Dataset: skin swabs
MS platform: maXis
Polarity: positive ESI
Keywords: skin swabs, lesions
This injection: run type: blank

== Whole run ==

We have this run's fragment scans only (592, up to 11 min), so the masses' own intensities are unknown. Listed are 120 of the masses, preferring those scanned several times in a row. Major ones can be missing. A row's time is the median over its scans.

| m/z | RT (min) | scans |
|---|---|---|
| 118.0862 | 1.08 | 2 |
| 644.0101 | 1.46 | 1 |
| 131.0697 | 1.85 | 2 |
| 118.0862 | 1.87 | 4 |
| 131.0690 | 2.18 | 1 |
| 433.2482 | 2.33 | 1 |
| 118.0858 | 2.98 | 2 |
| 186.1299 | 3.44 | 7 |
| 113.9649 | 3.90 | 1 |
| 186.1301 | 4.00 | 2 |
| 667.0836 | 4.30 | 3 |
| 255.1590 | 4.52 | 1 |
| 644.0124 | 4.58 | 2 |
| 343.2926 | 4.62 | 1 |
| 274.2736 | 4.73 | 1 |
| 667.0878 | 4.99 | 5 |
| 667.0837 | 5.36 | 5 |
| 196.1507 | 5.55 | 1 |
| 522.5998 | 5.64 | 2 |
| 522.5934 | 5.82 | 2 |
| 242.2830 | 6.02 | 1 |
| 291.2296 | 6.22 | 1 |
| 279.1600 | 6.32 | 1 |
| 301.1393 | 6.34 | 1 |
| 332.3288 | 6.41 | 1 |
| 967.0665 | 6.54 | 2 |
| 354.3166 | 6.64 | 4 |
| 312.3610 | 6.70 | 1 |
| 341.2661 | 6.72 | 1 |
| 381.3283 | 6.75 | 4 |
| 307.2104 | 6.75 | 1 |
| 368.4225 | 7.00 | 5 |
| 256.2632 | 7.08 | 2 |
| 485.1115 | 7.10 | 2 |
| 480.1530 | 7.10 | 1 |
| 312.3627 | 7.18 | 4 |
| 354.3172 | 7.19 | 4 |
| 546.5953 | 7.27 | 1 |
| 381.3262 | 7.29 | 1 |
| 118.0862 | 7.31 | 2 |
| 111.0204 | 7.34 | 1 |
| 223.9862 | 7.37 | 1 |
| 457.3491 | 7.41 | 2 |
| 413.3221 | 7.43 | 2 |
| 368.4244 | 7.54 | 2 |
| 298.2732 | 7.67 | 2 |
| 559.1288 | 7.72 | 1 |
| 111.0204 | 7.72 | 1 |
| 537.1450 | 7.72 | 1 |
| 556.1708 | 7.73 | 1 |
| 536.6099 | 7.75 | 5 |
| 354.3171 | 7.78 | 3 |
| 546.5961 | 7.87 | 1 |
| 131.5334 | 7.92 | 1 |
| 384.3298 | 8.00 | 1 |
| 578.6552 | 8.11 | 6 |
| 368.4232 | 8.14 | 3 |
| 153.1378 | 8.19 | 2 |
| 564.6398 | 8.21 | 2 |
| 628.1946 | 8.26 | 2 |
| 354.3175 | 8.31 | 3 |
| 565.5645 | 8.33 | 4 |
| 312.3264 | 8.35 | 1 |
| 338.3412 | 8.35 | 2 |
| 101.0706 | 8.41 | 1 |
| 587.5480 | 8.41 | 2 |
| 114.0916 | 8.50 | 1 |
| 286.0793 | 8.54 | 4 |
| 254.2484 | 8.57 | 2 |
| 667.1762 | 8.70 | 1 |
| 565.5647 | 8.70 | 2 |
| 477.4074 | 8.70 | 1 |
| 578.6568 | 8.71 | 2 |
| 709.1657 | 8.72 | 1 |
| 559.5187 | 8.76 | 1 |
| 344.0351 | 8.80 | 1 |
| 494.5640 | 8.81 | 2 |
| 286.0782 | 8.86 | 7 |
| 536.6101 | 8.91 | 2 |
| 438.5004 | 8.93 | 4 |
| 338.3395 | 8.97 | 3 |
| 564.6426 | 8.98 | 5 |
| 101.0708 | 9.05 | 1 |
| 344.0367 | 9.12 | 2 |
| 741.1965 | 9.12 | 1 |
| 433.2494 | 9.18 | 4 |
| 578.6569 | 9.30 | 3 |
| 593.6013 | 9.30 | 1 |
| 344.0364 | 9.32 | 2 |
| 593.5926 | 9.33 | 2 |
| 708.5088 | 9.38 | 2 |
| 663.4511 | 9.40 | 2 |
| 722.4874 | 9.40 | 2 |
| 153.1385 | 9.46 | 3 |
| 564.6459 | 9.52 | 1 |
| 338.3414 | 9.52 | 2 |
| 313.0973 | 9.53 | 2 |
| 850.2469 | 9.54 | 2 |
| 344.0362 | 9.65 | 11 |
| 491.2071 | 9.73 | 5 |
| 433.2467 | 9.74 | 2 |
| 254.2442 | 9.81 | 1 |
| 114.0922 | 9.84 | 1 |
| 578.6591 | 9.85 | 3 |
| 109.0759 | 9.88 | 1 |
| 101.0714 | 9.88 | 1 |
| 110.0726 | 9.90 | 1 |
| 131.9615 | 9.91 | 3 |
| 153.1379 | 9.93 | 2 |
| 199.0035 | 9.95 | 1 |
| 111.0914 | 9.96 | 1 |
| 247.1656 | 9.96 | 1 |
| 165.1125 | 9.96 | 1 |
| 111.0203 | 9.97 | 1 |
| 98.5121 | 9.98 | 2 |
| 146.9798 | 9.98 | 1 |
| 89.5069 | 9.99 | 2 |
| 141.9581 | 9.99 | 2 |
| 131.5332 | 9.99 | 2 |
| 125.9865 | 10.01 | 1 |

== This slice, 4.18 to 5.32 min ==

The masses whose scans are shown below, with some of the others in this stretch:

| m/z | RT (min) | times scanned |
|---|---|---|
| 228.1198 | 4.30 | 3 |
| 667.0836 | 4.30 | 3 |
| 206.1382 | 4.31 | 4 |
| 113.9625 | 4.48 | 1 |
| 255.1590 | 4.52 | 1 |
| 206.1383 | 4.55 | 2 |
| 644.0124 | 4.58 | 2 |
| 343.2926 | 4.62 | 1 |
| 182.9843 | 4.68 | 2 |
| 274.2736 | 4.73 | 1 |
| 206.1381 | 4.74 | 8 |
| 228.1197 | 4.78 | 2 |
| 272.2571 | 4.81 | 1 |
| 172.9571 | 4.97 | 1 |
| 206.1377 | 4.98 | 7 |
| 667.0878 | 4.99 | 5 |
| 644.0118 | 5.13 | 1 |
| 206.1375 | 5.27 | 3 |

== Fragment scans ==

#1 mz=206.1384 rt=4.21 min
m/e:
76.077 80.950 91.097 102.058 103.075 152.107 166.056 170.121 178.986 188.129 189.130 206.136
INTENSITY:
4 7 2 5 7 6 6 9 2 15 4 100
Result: Losses from the precursor: H2O to 188.129, 3 H2O to 152.107. Composition C9H20NO4+; not identified further. This scan alone may not settle the call.

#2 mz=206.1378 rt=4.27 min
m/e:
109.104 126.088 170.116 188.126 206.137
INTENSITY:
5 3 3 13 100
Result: Fragment formulas: 188.126 C9H18NO3+, 170.116 C9H16NO2+. Likely formula C9H19NO4 ([M+H]+, ion C9H20NO4+). Confidence 0.91.
Ranked candidates for C9H19NO4 [M+H]+: Dexpanthenol, CC(C)(CO)C(O)C(=O)NCCCO (16%) | other (84%)

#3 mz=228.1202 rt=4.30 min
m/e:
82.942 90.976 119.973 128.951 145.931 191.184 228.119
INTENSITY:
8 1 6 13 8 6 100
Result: Composition C9H19NNaO4+; not identified further. This ion alone may not settle the call.

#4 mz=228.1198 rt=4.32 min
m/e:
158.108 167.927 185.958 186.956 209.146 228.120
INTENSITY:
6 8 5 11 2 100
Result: Composition C9H19NNaO4+; not identified further. This ion alone may not settle the call.

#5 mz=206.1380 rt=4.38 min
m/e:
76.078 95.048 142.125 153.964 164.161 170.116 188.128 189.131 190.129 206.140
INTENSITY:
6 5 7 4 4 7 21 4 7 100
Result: Losses from the precursor: H2O to 188.128, 2 H2O to 170.116. Fragments: 188.128 C9H18NO3+, 170.116 C9H16NO2+, 95.048 C6H7O+. [M+H]+ of C9H19NO4; best candidate, uncertain: Dexpanthenol, CC(C)(CO)C(O)C(=O)NCCCO. Confidence 0.59.
Ranked candidates for C9H19NO4 [M+H]+: Dexpanthenol, CC(C)(CO)C(O)C(=O)NCCCO (59%) | other (41%)

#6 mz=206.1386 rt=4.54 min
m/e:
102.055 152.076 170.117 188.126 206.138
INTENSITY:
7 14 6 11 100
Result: Losses from the precursor: 2 H2O to 170.117. Fragment formulas: 188.126 C9H18NO3+, 170.117 C9H16NO2+, 102.055 C4H8NO2+. Composition C9H20NO4+; not identified further. Confidence 0.99.

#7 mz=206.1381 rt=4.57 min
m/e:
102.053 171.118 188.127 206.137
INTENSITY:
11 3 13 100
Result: Losses from the precursor: H2O to 188.127. Fragments: 188.127 C9H18NO3+, 102.053 C4H8NO2+. Likely formula C9H19NO4 ([M+H]+, ion C9H20NO4+). Confidence 0.83.
Ranked candidates for C9H19NO4 [M+H]+: Dexpanthenol, CC(C)(CO)C(O)C(=O)NCCCO (37%) | other (63%)

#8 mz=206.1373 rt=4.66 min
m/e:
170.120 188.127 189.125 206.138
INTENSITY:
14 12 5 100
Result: Losses from the precursor: H2O to 188.127. Ion formula probably C9H20NO4+.

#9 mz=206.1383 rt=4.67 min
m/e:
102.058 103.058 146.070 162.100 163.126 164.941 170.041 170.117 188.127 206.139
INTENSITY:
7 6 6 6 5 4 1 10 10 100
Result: Losses from the precursor: H2O to 188.127, 2 H2O to 170.117. Composition C9H20NO4+; not identified further. This scan alone may not settle the call.

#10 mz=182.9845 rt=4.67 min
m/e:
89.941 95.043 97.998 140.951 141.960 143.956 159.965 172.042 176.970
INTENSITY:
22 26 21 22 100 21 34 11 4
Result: Reads as inorganic or metal-containing ion. This scan alone may not settle the call. Confidence 0.78.

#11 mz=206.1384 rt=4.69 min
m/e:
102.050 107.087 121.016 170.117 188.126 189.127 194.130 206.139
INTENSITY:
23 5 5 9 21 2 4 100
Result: Losses from the precursor: H2O to 188.126, 2 H2O to 170.117. Composition C9H20NO4+; not identified further. This scan alone may not settle the call.

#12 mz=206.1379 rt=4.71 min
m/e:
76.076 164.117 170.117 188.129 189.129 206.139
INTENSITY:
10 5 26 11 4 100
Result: Losses from the precursor: H2O to 188.129, 2 H2O to 170.117. Peaks explained: 188.129 C9H18NO3+, 170.117 C9H16NO2+. [M+H]+ of C9H19NO4; best candidate, uncertain: Dexpanthenol, CC(C)(CO)C(O)C(=O)NCCCO. Confidence 0.65.
Ranked candidates for C9H19NO4 [M+H]+: Dexpanthenol, CC(C)(CO)C(O)C(=O)NCCCO (65%) | CC(O)CNC(=O)C(O)C(C)(C)CO (in silico) (6%) | other (29%)

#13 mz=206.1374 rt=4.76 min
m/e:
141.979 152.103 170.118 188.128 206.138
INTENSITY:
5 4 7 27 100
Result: Losses from the precursor: H2O to 188.128. Fragments: 188.128 C9H18NO3+, 170.118 C9H16NO2+. Likely formula C9H19NO4 ([M+H]+, ion C9H20NO4+). Confidence 0.83.

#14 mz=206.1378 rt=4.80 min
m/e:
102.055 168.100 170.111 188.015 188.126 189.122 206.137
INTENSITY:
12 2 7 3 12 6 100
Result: Losses from the precursor: H2O to 188.126. Likely formula C9H19NO4 ([M+H]+, ion C9H20NO4+). This scan alone may not settle the call. Confidence 0.79.
Ranked candidates for C9H19NO4 [M+H]+: Dexpanthenol, CC(C)(CO)C(O)C(=O)NCCCO (44%) | other (56%)

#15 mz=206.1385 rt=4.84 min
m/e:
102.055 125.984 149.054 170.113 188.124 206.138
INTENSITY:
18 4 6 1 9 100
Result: Likely formula C9H19NO4 ([M+H]+, ion C9H20NO4+).

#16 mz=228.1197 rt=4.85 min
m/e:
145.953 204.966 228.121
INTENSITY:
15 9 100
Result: Composition C9H19NNaO4+; not identified further. This ion alone may not settle the call.

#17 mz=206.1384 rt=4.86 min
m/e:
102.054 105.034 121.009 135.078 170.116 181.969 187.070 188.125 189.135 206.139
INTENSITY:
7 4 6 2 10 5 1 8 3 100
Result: Losses from the precursor: 2 H2O to 170.116. Fragments: 170.116 C9H16NO2+, 105.034 C7H5O+, 102.054 C4H8NO2+. [M+H]+ of C9H19NO4; best candidate, uncertain: Dexpanthenol, CC(C)(CO)C(O)C(=O)NCCCO. Confidence 0.61.
Ranked candidates for C9H19NO4 [M+H]+: Dexpanthenol, CC(C)(CO)C(O)C(=O)NCCCO (61%) | CCC(O)C(C)(O)C(O)C(C)C(N)=O (in silico) (3%) | other (36%)

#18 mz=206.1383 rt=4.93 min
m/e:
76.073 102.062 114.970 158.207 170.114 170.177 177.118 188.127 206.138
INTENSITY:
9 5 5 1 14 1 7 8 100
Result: Losses from the precursor: H2O to 188.127. Composition C9H20NO4+; not identified further. This scan alone may not settle the call.

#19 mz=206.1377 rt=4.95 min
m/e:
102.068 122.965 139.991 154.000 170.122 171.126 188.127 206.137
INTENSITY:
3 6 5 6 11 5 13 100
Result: Losses from the precursor: H2O to 188.127. [M+H]+ of C9H19NO4; best candidate, uncertain: Dexpanthenol, CC(C)(CO)C(O)C(=O)NCCCO.

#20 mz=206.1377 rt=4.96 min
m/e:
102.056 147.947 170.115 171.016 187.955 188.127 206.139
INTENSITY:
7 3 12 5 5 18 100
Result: Losses from the precursor: H2O to 188.127, 2 H2O to 170.115. [M+H]+ of C9H19NO4; best candidate, uncertain: Dexpanthenol, CC(C)(CO)C(O)C(=O)NCCCO. This scan alone may not settle the call. Confidence 0.70.
Ranked candidates for C9H19NO4 [M+H]+: Dexpanthenol, CC(C)(CO)C(O)C(=O)NCCCO (70%) | CC(O)CNC(=O)C(O)C(C)(C)CO (in silico) (4%) | other (26%)

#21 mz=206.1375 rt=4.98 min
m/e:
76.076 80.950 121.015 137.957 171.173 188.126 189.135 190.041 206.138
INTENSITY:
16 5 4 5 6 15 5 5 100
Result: Losses from the precursor: H2O to 188.126. Composition C9H20NO4+; not identified further. This scan alone may not settle the call.

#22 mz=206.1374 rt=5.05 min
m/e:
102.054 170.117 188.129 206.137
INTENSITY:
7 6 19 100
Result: Fragment formulas: 188.129 C9H18NO3+, 170.117 C9H16NO2+, 102.054 C4H8NO2+. C9H19NO4, seen as [M+H]+; assigned to Dexpanthenol, CC(C)(CO)C(O)C(=O)NCCCO. Confidence 0.93.
Ranked candidates for C9H19NO4 [M+H]+: Dexpanthenol, CC(C)(CO)C(O)C(=O)NCCCO (93%) | other (7%)

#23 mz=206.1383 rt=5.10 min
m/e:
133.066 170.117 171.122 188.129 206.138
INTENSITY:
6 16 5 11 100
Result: Losses from the precursor: H2O to 188.129, 2 H2O to 170.117. Likely formula C9H19NO4 ([M+H]+, ion C9H20NO4+). Confidence 0.86.
Ranked candidates for C9H19NO4 [M+H]+: Dexpanthenol, CC(C)(CO)C(O)C(=O)NCCCO (38%) | 2-(hydroxymethyl)-6-propylpiperidine-3,4,5-triol, CCCC1NC(CO)C(O)C(O)C1O (9%) | CCCC(O)C1NC(CO)C(O)C1O (7%) | other (46%)

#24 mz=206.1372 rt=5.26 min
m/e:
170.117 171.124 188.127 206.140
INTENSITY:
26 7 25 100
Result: Losses from the precursor: H2O to 188.127, 2 H2O to 170.117. Assigned ions: 188.127 C9H18NO3+, 170.117 C9H16NO2+. Likely formula C9H19NO4 ([M+H]+, ion C9H20NO4+). Confidence 0.86.
Ranked candidates for C9H19NO4 [M+H]+: Dexpanthenol, CC(C)(CO)C(O)C(=O)NCCCO (37%) | 2-propylazepane-3,4,5,6-tetrol, CCCC1NCC(O)C(O)C(O)C1O (6%) | CCCC(O)C1NC(CO)C(O)C1O (6%) | other (51%)

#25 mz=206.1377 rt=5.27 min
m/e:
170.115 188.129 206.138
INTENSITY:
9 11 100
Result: Ion formula probably C9H20NO4+. Confidence 0.68.
Ranked candidates for C9H19NO4 [M+H]+: CCCC(O)C1NC(CO)C(O)C1O (13%) | Dexpanthenol, CC(C)(CO)C(O)C(=O)NCCCO (9%) | CC(NCCCCCC(=O)O)C(O)O (8%) | 2-(hydroxymethyl)-6-propylpiperidine-3,4,5-triol, CCCC1NC(CO)C(O)C(O)C1O (6%) | 2-propylazepane-3,4,5,6-tetrol, CCCC1NCC(O)C(O)C(O)C1O (3%) | other (61%)

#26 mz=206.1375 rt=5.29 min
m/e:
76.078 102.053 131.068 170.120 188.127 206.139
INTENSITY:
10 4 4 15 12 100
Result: Losses from the precursor: H2O to 188.127. Peaks explained: 188.127 C9H18NO3+, 131.068 C6H11O3+, 102.053 C4H8NO2+. [M+H]+ of C9H19NO4; best candidate, uncertain: Dexpanthenol, CC(C)(CO)C(O)C(=O)NCCCO.

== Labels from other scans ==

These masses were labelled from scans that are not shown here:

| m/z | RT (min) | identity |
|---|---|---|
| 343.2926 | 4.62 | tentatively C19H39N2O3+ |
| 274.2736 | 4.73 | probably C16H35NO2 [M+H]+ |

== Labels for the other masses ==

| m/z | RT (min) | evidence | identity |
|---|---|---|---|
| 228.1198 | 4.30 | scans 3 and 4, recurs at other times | probably C9H19NNaO4+ (perhaps background, or a peak's tail) |
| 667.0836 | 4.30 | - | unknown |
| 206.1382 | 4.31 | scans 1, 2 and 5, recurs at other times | tentatively Dexpanthenol, C9H19NO4 [M+H]+ (perhaps background, or a peak's tail) |
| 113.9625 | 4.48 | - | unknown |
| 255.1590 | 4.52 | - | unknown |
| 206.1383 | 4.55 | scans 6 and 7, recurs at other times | probably C9H19NO4 [M+H]+ (perhaps background, or a peak's tail) |
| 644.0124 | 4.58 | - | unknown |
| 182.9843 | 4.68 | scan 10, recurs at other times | probably an inorganic or metal-containing ion (perhaps background, or a peak's tail) |
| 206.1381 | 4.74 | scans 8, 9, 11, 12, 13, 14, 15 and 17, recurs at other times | tentatively Dexpanthenol, C9H19NO4 [M+H]+ (perhaps background, or a peak's tail) |
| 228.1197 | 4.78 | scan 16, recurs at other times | probably C9H19NNaO4+ (perhaps background, or a peak's tail) |
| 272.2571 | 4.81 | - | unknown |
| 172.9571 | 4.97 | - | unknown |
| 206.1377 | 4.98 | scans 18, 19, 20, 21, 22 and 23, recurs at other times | Dexpanthenol, C9H19NO4 [M+H]+ (perhaps background, or a peak's tail) |
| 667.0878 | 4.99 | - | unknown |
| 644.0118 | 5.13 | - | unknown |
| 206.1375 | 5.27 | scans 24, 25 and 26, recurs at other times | tentatively Dexpanthenol, C9H19NO4 [M+H]+ (perhaps background, or a peak's tail) |